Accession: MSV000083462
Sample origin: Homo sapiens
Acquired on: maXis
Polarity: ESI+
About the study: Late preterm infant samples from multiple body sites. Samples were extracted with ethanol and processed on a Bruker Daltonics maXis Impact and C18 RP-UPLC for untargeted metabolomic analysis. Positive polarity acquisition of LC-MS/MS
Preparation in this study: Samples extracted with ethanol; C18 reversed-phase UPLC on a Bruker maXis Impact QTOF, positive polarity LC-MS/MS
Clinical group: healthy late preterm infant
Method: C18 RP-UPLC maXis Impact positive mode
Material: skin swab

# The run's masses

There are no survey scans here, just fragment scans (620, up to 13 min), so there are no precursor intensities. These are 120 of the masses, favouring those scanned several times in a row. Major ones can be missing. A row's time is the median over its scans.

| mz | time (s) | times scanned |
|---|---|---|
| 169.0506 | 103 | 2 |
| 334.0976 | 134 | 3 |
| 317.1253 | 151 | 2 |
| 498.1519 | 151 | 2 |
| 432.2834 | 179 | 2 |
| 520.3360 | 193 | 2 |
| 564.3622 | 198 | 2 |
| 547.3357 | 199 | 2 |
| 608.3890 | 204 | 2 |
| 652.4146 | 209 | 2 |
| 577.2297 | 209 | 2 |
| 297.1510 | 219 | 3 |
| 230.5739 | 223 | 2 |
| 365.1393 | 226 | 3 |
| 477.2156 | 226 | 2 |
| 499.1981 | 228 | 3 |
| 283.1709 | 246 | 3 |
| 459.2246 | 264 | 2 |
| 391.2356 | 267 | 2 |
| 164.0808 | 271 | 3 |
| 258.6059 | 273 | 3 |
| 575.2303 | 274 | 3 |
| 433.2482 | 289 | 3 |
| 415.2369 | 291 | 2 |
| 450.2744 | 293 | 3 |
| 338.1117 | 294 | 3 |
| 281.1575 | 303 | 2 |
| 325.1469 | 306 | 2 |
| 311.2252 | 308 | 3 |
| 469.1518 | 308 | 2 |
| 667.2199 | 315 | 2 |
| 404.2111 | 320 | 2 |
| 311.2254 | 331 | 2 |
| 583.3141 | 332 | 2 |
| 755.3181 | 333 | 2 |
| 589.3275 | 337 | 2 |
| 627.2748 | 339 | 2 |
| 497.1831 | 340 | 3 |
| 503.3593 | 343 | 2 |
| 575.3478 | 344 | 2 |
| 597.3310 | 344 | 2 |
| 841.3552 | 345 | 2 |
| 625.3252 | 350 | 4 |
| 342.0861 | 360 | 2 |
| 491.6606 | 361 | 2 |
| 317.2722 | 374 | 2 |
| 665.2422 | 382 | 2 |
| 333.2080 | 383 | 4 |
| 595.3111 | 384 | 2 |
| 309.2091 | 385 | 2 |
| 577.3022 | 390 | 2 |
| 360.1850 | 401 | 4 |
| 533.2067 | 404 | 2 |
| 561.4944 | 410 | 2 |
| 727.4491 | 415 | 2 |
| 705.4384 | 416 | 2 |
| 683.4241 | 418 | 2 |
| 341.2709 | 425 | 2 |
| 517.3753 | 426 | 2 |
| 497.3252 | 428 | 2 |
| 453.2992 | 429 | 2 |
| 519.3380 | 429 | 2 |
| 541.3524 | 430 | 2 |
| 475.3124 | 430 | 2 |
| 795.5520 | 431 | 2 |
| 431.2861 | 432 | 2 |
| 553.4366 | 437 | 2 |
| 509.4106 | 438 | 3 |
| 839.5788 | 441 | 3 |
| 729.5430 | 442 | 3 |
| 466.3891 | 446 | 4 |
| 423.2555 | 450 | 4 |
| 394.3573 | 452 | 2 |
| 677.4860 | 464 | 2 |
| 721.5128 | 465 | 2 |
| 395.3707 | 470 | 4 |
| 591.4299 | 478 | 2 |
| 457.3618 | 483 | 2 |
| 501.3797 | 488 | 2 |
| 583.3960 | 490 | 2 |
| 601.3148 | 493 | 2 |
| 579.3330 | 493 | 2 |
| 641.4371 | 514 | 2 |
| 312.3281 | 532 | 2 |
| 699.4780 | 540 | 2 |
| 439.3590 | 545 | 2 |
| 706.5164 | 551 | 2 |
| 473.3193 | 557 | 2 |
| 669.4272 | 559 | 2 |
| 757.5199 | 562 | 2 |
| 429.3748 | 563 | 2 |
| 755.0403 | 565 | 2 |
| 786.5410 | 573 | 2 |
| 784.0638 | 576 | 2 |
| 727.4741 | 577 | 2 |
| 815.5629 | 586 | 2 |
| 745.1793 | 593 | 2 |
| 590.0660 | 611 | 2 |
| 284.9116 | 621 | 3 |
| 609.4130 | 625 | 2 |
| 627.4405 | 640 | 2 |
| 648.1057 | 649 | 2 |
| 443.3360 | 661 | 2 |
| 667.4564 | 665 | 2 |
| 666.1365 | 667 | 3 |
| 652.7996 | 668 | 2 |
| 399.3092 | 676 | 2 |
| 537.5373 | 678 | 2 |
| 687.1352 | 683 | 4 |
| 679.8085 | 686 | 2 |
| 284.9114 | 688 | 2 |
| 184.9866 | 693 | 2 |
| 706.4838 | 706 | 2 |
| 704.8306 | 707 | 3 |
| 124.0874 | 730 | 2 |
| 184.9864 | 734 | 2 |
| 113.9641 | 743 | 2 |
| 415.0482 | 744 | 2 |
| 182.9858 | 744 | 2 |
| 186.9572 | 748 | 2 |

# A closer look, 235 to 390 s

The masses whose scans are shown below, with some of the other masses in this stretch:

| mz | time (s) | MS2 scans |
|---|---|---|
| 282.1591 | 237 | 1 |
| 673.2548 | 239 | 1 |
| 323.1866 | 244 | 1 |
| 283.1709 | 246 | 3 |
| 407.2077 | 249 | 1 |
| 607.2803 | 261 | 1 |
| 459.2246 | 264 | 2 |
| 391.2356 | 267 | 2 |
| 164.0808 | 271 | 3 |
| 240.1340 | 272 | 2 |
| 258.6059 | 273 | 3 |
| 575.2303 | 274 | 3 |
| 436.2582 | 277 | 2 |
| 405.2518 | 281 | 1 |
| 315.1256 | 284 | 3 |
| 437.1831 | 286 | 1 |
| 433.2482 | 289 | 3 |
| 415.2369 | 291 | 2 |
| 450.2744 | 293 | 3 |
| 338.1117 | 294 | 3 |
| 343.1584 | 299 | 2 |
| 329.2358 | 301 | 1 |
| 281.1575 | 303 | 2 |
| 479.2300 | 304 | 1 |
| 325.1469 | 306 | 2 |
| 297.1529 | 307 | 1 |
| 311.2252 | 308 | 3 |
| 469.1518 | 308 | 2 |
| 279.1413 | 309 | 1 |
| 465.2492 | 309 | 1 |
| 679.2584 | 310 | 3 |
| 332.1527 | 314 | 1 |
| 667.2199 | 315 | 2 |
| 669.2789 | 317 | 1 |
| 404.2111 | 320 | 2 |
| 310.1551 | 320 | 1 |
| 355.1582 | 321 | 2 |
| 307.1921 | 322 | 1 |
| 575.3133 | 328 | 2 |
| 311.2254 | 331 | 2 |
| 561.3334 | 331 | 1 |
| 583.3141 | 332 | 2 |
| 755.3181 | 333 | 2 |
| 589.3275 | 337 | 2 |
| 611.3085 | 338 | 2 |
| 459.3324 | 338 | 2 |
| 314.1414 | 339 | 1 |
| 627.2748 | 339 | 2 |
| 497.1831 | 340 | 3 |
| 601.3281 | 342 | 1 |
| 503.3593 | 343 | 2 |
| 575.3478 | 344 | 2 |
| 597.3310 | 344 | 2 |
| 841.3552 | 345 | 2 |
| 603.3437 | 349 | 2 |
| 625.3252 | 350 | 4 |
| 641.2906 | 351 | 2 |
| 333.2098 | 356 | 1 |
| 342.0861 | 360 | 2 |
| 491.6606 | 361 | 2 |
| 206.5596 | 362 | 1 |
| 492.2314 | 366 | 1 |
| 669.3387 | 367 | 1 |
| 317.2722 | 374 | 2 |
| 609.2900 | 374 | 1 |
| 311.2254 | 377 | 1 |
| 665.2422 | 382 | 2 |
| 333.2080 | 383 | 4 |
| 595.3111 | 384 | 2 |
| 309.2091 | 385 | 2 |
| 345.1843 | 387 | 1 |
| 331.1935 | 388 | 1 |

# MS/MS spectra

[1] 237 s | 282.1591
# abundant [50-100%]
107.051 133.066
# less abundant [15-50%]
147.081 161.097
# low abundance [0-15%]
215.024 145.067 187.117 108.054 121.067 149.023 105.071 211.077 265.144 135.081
Tentative composition C19H21O2+. The selected precursor is its M+1 isotope peak. (p = 0.60)

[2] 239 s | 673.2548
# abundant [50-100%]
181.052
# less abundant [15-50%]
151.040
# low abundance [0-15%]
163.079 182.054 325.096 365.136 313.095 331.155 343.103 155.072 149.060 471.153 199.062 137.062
Likely formula C34H40O14 ([M+H]+, ion C34H41O14+). (p = 0.83). Class: Tannins.
Assigned peaks:
- 149.060 C9H9O2+
- 151.040 C8H7O3+
- 155.072 C8H11O3+
- 181.052 C9H9O4+
- 199.062 C9H11O5+
- 313.095 C14H17O8+
- 325.096 C15H17O8+
- 331.155 C19H23O5+
- 343.103 C15H19O9+
- 471.153 C21H27O12+

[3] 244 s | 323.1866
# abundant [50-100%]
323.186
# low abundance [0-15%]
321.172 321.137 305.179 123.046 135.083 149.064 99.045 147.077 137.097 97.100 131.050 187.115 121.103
Tentative composition C18H27O5+. This scan alone may not settle the call.

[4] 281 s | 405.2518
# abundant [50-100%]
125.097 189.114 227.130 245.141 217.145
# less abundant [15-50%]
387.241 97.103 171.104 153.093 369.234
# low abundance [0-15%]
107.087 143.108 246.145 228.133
Tentative composition C20H37O8+.
Assigned peaks:
- 97.103 C7H13+
- 107.087 C8H11+
- 125.097 C8H13O+
- 143.108 C8H15O2+
- 153.093 C9H13O2+
- 171.104 C9H15O3+
- 189.114 C9H17O4+
- 217.145 C11H21O4+
- 227.130 C12H19O4+
- 245.141 C12H21O5+
- 387.241 C20H35O7+ (H2O lost)

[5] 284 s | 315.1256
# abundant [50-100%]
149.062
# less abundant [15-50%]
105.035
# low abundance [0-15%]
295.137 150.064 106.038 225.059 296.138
Tentatively Diethylene glycol dibenzoate, O=C(OCCOCCOC(=O)c1ccccc1)c1ccccc1 (C18H18O5, [M+H]+). (p = 0.55).
Ranked candidates for C18H18O5 [M+H]+:
- 0.55 Diethylene glycol dibenzoate, O=C(OCCOCCOC(=O)c1ccccc1)c1ccccc1
- 0.45 other
Assigned peaks:
- 105.035 C7H5O+
- 149.062 C9H9O2+

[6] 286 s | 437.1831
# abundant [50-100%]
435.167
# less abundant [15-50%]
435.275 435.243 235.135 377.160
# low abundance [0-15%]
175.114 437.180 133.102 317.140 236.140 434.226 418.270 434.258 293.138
Tentative composition C20H30NaO9+. This scan alone may not settle the call.

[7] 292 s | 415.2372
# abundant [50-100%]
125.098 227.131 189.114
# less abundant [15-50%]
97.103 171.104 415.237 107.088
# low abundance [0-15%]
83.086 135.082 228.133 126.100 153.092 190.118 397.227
Tentative composition C21H35O8+. This scan alone may not settle the call. (p = 0.90).
Assigned peaks:
- 83.086 C6H11+
- 125.098 C8H13O+
- 135.082 C9H11O+
- 153.092 C9H13O2+
- 189.114 C9H17O4+
- 397.227 C21H33O7+ (H2O lost)
- 415.237 C21H35O8+ (precursor)

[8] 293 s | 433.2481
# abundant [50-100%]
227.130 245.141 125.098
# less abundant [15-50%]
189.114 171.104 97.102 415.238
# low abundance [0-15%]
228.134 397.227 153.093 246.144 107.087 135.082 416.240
Reads as magnesium adduct ion (MgC18H39N3O5S+). (p = 0.54)

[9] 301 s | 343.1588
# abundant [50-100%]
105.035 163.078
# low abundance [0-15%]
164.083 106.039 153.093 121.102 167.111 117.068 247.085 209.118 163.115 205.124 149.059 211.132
The ion is C20H23O5+. This scan alone may not settle the call.

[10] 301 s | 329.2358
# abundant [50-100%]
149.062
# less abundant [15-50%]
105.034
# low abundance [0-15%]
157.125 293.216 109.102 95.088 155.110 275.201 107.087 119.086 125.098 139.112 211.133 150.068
Tentatively the lipid FA 18:2;O3 (C18H32O5, [M+H]+). (p = 0.56).
Assigned peaks:
- 95.088 C7H11+
- 105.034 C7H5O+
- 107.087 C8H11+
- 109.102 C8H13+
- 119.086 C9H11+
- 125.098 C8H13O+
- 139.112 C9H15O+
- 149.062 C9H9O2+
- 211.133 C12H19O3+
- 275.201 C18H27O2+ (3 H2O lost)

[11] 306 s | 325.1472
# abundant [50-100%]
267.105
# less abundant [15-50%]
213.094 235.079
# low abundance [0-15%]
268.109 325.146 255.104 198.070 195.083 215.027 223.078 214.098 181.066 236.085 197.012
Tentative composition C20H21O4+. This scan alone may not settle the call. (p = 0.77).
Assigned peaks:
- 181.066 C13H9O+
- 195.083 C14H11O+
- 255.104 C16H15O3+ (C4H6O lost)
- 267.105 C17H15O3+ (C3H6O lost)
- 325.146 C20H21O4+ (precursor)

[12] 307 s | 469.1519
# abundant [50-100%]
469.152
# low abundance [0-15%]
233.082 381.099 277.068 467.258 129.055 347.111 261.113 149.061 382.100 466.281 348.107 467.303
Likely formula C23H26O9 ([M+Na]+, ion C23H26NaO9+). (p = 0.90). Class: Benzene and substituted derivatives.
Ranked candidates for C23H26O9 [M+Na]+:
- 0.22 O=C(OCCOCCOC(=O)c1ccccc1C(=O)OCCOCCO)c1ccccc1 (in silico)
- 0.78 other
Assigned peaks:
- 129.055 C6H9O3+
- 149.061 C9H9O2+
- 233.082 C13H13O4+
- 261.113 C15H17O4+
- 469.152 C23H26NaO9+ (precursor)

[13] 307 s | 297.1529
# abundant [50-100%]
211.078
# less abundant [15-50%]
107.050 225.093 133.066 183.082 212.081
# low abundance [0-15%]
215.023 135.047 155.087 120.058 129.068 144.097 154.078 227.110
Ranked ion formulas (unconfirmed): C16H25O3S+ 0.31. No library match.

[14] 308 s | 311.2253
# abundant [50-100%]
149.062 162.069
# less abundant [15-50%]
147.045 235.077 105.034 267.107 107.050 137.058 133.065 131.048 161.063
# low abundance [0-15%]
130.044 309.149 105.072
The ion is C18H31O4+. This scan alone may not settle the call. (p = 0.92).
Assigned peaks:
- 105.034 C7H5O+
- 107.050 C7H7O+
- 131.048 C9H7O+
- 133.065 C9H9O+
- 137.058 C8H9O2+
- 147.045 C9H7O2+
- 149.062 C9H9O2+

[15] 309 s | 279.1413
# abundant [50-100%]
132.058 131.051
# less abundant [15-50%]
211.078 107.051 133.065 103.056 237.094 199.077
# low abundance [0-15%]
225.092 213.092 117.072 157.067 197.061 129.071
Mass differences fit C3H6 to 237.094, C5H8 to 211.078. Ranked ion formulas (unconfirmed): C16H23O2S+ 0.35. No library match.

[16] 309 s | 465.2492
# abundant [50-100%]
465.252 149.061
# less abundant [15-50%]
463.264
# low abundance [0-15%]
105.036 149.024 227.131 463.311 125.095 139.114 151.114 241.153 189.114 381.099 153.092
Tentative composition C23H38NaO8+. (p = 0.51).
Assigned peaks:
- 139.114 C9H15O+
- 149.024 C8H5O3+
- 149.061 C9H9O2+
- 153.092 C9H13O2+
- 189.114 C9H17O4+
- 227.131 C12H19O4+
- 465.252 C23H38NaO8+ (precursor)

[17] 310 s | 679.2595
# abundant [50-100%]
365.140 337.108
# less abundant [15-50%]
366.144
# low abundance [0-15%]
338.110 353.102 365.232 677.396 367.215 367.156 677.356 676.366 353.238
Ranked ion formulas (unconfirmed): C33H43O15+ 0.42. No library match.

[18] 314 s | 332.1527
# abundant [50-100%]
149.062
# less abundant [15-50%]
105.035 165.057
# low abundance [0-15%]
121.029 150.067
[M+NH4]+ of C18H18O5, probably Diethylene glycol dibenzoate, O=C(OCCOCCOC(=O)c1ccccc1)c1ccccc1. (p = 0.83). Class: Benzene and substituted derivatives. This scan alone may not settle the call.
Ranked candidates for C18H18O5 [M+NH4]+:
- 0.83 Diethylene glycol dibenzoate, O=C(OCCOCCOC(=O)c1ccccc1)c1ccccc1
- 0.17 other
Assigned peaks:
- 105.035 C7H5O+ benzoyl
- 121.029 C7H5O2+
- 149.062 C9H9O2+
- 165.057 C9H9O3+

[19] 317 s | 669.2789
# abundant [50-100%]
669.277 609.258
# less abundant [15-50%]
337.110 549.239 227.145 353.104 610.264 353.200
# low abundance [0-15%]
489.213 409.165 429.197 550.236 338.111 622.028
Tentative composition C30H46NaO15+. This scan alone may not settle the call. (p = 0.67).
Assigned peaks:
- 227.145 C16H19O+
- 353.200 C19H29O6+
- 409.165 C15H30NaO11+
- 429.197 C17H33O12+
- 489.213 C24H34NaO9+
- 549.239 C28H37O11+
- 669.277 C30H46NaO15+ (precursor)

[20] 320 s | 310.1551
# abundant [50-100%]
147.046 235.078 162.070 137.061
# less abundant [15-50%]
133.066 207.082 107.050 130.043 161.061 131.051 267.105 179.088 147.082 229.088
Ranked ion formulas (unconfirmed): C18H20N3O2+ 0.76. The first would be C18H19N3O2 as [M+H]+. Under C18H20N3O2+: fragments: 235.078 C16H11O2+, 207.082 C15H11O+, 161.061 C10H9O2+, 147.082 C10H11O+, 147.046 C9H7O2+, 137.061 C8H9O2+, 133.066 C9H9O+, 131.051 C9H7O+, 107.050 C7H7O+. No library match.

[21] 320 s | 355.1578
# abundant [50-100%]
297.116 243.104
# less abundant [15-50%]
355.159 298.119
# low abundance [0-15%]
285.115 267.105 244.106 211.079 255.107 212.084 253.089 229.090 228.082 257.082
Tentative composition C21H23O5+. This scan alone may not settle the call. (p = 0.75).
Assigned peaks:
- 243.104 C15H15O3+
- 253.089 C16H13O3+
- 257.082 C15H13O4+ (C6H10O lost)
- 267.105 C17H15O3+ (C4H8O2 lost)
- 285.115 C17H17O4+ (C4H6O lost)
- 297.116 C18H17O4+ (C3H6O lost)

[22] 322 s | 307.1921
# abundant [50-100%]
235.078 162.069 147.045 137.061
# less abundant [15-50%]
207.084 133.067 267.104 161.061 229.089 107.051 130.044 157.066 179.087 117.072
The ion is C18H27O4+. This scan alone may not settle the call. Much of the strong signal is not assigned to this ion.

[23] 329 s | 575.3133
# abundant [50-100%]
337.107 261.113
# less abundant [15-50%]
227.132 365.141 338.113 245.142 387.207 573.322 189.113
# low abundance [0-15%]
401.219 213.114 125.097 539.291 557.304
Tentative composition C28H47O12+. This scan alone may not settle the call. Much of the strong signal is not assigned to this ion.

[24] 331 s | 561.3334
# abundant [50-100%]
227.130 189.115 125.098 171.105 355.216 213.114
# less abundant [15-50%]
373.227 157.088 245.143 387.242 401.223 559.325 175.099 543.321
Tentative composition C28H49O11+.
Assigned peaks:
- 125.098 C8H13O+
- 157.088 C8H13O3+
- 175.099 C8H15O4+
- 213.114 C11H17O4+
- 227.130 C12H19O4+
- 355.216 C19H31O6+
- 373.227 C19H33O7+
- 387.242 C20H35O7+
- 543.321 C28H47O10+ (H2O lost)

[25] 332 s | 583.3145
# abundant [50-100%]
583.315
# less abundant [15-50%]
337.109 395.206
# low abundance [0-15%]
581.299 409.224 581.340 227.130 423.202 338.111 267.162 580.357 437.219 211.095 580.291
Likely formula C28H48O11 ([M+Na]+, ion C28H48NaO11+). (p = 0.72).
Assigned peaks:
- 227.130 C12H19O4+
- 267.162 C15H23O4+
- 337.109 C11H22NaO10+
- 423.202 C20H32NaO8+
- 437.219 C21H34NaO8+
- 583.315 C28H48NaO11+ (precursor)

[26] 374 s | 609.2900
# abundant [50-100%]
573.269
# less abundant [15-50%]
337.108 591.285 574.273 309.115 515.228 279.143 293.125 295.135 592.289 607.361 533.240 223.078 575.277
Mass differences fit H2O to 591.285, 2 H2O to 573.269. No confident formula. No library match.

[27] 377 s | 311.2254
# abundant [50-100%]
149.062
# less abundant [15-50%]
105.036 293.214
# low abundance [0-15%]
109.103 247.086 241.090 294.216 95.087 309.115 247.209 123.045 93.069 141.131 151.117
Likely formula C18H30O4 ([M+H]+, ion C18H31O4+). (p = 0.87).
Assigned peaks:
- 109.103 C8H13+
- 149.062 C9H9O2+
- 293.214 C18H29O3+ (H2O lost)

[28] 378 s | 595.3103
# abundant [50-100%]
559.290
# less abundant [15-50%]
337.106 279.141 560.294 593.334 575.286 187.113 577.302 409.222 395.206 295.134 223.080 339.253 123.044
Tentative composition C38H43O6+. (p = 0.59).
Assigned peaks:
- 123.044 C7H7O2+
- 187.113 C13H15O+
- 279.141 C19H19O2+
- 295.134 C19H19O3+
- 337.106 C20H17O5+
- 395.206 C28H27O2+
- 409.222 C29H29O2+
- 559.290 C38H39O4+ (2 H2O lost)
- 577.302 C38H41O5+ (H2O lost)

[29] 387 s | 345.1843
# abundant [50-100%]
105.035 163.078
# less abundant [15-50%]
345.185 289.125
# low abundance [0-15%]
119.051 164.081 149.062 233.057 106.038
Tentative composition C15H31NaO5P+. (p = 0.72). Class: Organic phosphonic acids and derivatives. This scan alone may not settle the call.
Ranked candidates for C15H31O5P [M+Na]+:
- 0.29 butyl 3-dibutoxyphosphorylpropanoate, CCCCOC(=O)CCP(=O)(OCCCC)OCCCC
- 0.04 butyl 2-dibutoxyphosphorylpropanoate, CCCCOC(=O)C(C)P(=O)(OCCCC)OCCCC
- 0.67 other
Assigned peaks:
- 105.035 C7H5O+
- 119.051 C8H7O+
- 233.057 C7H15NaO5P+

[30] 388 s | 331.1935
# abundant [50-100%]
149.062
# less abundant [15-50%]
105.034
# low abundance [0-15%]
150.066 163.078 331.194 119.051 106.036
Ranked ion formulas (unconfirmed): C17H31O4S+ 0.24. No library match.

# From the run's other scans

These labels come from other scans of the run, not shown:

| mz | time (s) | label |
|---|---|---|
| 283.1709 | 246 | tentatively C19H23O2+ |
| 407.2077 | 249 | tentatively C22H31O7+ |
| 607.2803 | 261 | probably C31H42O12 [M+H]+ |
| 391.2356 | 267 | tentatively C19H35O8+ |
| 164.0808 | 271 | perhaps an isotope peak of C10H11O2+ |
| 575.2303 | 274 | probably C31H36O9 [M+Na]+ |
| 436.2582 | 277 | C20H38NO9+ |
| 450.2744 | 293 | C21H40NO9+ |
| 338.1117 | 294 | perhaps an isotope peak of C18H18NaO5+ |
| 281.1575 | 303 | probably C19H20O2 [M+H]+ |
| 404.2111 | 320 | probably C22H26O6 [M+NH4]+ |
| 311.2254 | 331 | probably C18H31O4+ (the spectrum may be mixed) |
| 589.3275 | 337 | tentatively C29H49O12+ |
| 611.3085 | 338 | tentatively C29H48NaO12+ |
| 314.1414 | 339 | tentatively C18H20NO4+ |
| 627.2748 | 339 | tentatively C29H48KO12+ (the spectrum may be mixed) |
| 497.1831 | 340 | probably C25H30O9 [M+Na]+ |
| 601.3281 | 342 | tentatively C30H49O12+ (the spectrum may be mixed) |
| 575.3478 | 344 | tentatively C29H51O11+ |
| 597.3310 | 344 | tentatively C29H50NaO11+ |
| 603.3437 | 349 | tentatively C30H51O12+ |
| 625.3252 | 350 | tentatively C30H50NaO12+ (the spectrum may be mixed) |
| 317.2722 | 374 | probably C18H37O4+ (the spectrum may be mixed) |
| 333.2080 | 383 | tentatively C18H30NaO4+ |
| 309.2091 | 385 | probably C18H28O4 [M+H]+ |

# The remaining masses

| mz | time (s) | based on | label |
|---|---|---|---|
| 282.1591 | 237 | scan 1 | perhaps an isotope peak of C19H21O2+ |
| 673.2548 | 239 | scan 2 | probably C34H40O14 [M+H]+ |
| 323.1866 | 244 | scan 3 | tentatively C18H27O5+ |
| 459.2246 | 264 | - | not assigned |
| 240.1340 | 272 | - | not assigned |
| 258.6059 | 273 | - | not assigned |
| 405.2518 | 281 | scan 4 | tentatively C20H37O8+ |
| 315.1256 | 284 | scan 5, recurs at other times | tentatively Diethylene glycol dibenzoate, C18H18O5 [M+H]+, usually a lab contaminant (perhaps background, or a peak's tail) |
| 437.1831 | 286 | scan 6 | tentatively C20H30NaO9+ |
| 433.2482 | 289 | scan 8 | probably a magnesium adduct ion |
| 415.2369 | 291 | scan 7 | tentatively C21H35O8+ |
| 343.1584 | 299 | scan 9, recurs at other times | probably C20H23O5+ (perhaps background, or a peak's tail) |
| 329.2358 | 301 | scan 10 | tentatively FA 18:2;O3, C18H32O5 [M+H]+ |
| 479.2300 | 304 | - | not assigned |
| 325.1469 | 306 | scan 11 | tentatively C20H21O4+ |
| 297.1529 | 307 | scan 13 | not assigned |
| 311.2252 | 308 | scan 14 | probably C18H31O4+ |
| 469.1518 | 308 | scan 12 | probably C23H26O9 [M+Na]+ |
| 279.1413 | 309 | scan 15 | not assigned |
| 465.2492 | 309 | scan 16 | tentatively C23H38NaO8+ |
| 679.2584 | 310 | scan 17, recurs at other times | not assigned (perhaps background, or a peak's tail) |
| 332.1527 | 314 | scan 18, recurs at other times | likely Diethylene glycol dibenzoate, C18H18O5 [M+NH4]+, usually a lab contaminant (perhaps background, or a peak's tail) |
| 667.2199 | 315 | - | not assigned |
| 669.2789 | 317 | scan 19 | tentatively C30H46NaO15+ |
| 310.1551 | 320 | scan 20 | not assigned |
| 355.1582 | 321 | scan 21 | tentatively C21H23O5+ |
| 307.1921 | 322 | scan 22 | probably C18H27O4+ (the spectrum may be mixed) |
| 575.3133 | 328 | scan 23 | tentatively C28H47O12+ (the spectrum may be mixed) |
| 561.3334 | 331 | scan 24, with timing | probably [M+H]+ of the molecule that gives 583.3141 (C28H48O11) |
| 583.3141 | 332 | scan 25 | probably C28H48O11 [M+Na]+ |
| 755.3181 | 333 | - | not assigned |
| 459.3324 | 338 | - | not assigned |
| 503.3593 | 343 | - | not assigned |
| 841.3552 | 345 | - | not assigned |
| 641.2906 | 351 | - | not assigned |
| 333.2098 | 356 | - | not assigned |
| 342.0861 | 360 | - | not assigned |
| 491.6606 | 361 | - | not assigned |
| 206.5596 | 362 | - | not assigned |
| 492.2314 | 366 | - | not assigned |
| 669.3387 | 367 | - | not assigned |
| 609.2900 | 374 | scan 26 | not assigned |
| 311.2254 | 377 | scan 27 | probably C18H30O4 [M+H]+ |
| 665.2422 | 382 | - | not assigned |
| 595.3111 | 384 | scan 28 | tentatively C38H43O6+ |
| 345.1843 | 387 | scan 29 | tentatively C15H31NaO5P+ |
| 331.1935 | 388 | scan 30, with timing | probably [M+Na]+ of the molecule that gives 309.2091 (C18H28O4) |

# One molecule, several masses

- At 332 s, 2 masses probably come from one molecule, C28H48O11: 583.3141 [M+Na]+ and 561.3334 [M+H]+.
- At 385 s, 2 masses probably come from one molecule, C18H28O4: 309.2091 [M+H]+ and 331.1935 [M+Na]+.